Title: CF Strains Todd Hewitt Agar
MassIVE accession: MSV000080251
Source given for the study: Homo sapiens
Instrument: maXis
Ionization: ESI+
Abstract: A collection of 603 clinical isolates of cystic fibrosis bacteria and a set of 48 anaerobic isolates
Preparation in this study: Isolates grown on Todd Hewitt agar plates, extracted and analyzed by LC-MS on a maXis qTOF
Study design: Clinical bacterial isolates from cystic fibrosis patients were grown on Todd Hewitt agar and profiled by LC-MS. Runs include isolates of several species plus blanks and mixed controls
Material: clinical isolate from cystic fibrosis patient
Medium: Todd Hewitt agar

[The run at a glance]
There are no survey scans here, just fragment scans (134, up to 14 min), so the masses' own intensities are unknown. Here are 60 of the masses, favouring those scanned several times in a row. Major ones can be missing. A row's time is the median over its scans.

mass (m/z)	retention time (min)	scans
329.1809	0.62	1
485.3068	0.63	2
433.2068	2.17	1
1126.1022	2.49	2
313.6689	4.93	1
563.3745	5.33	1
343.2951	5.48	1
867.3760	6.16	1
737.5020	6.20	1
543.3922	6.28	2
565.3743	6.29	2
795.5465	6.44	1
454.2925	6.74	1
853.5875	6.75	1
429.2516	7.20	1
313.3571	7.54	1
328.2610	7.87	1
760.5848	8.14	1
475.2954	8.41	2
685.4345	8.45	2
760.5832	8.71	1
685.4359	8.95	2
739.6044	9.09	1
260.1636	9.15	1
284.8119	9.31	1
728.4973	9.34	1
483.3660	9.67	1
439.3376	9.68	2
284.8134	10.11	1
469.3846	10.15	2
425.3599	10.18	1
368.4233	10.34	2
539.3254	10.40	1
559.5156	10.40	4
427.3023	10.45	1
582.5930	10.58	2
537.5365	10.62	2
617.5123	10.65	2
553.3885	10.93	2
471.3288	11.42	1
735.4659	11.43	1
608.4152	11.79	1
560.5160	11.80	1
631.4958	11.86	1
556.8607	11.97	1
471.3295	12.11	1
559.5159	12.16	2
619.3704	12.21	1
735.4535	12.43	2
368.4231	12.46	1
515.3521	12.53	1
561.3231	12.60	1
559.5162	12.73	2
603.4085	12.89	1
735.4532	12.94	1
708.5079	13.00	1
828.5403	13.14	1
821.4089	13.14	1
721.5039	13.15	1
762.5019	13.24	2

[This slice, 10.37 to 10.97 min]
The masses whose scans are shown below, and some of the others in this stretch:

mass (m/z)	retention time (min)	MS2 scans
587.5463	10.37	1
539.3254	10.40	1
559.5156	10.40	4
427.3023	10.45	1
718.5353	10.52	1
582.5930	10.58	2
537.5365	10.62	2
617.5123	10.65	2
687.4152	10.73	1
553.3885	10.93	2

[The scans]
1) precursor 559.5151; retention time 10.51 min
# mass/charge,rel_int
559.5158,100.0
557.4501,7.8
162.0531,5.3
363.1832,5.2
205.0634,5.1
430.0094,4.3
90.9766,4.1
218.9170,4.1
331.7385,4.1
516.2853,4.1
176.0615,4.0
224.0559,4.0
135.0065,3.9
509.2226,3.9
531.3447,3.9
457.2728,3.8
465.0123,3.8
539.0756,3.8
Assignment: Tentative composition C34H68N2NaO2+. Another ion of the same compound would help confirm this.

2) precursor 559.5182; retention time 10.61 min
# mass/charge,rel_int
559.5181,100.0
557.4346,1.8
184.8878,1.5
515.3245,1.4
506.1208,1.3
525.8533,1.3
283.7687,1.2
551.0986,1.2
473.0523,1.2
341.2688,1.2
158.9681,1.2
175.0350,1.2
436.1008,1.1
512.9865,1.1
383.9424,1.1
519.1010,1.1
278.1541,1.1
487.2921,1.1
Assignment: Tentative composition C34H68N2NaO2+. Another ion of the same compound would help confirm this.

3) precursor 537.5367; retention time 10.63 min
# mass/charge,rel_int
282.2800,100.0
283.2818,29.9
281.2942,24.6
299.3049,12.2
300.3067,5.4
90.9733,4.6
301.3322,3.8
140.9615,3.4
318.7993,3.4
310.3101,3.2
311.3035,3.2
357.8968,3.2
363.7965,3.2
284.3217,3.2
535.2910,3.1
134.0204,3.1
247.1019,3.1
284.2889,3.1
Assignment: Tentative composition C34H69N2O2+. This scan alone may not settle the call. Confidence 0.82.
Peak formulas, by exact mass: 299.3049 C18H39N2O+; 282.2800 C18H36NO+; 281.2942 C18H37N2+
Chance of each structure for C34H68N2O2 [M+H]+: N-[2-(hexadecanoylamino)ethyl]hexadecanamide, CCCCCCCCCCCCCCCC(=O)NCCNC(=O)CCCCCCCCCCCCCCC 21%; 2-hexyl-N-[2-(2-hexyldecanoylamino)ethyl]decanamide, CCCCCCCCC(CCCCCC)C(=O)NCCNC(=O)C(CCCCCC)CCCCCCCC 4%; none of these 75%

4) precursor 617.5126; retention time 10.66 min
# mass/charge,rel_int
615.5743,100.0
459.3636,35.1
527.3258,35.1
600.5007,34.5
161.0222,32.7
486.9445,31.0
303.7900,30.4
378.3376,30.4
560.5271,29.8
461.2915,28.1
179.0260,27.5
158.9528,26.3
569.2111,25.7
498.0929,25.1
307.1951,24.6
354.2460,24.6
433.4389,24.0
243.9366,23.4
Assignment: Tentative composition C39H69O5+. Some main peaks are unassigned, so the spectrum may be mixed.

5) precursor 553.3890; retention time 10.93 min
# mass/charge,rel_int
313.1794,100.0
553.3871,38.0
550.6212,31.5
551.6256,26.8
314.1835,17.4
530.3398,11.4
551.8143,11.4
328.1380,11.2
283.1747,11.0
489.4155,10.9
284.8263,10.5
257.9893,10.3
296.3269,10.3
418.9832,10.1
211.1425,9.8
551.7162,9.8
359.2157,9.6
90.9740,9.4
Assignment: Tentative composition C33H54NaO5+. This scan alone may not settle the call.

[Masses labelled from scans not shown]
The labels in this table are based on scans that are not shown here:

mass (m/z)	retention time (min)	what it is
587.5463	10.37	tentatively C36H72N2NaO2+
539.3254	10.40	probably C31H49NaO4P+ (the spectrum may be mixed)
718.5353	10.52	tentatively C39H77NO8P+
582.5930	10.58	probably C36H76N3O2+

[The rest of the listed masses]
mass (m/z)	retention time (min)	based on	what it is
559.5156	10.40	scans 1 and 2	tentatively C34H68N2NaO2+
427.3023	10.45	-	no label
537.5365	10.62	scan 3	tentatively C34H69N2O2+
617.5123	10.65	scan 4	tentatively C39H69O5+ (the spectrum may be mixed)
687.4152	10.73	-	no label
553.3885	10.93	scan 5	tentatively C33H54NaO5+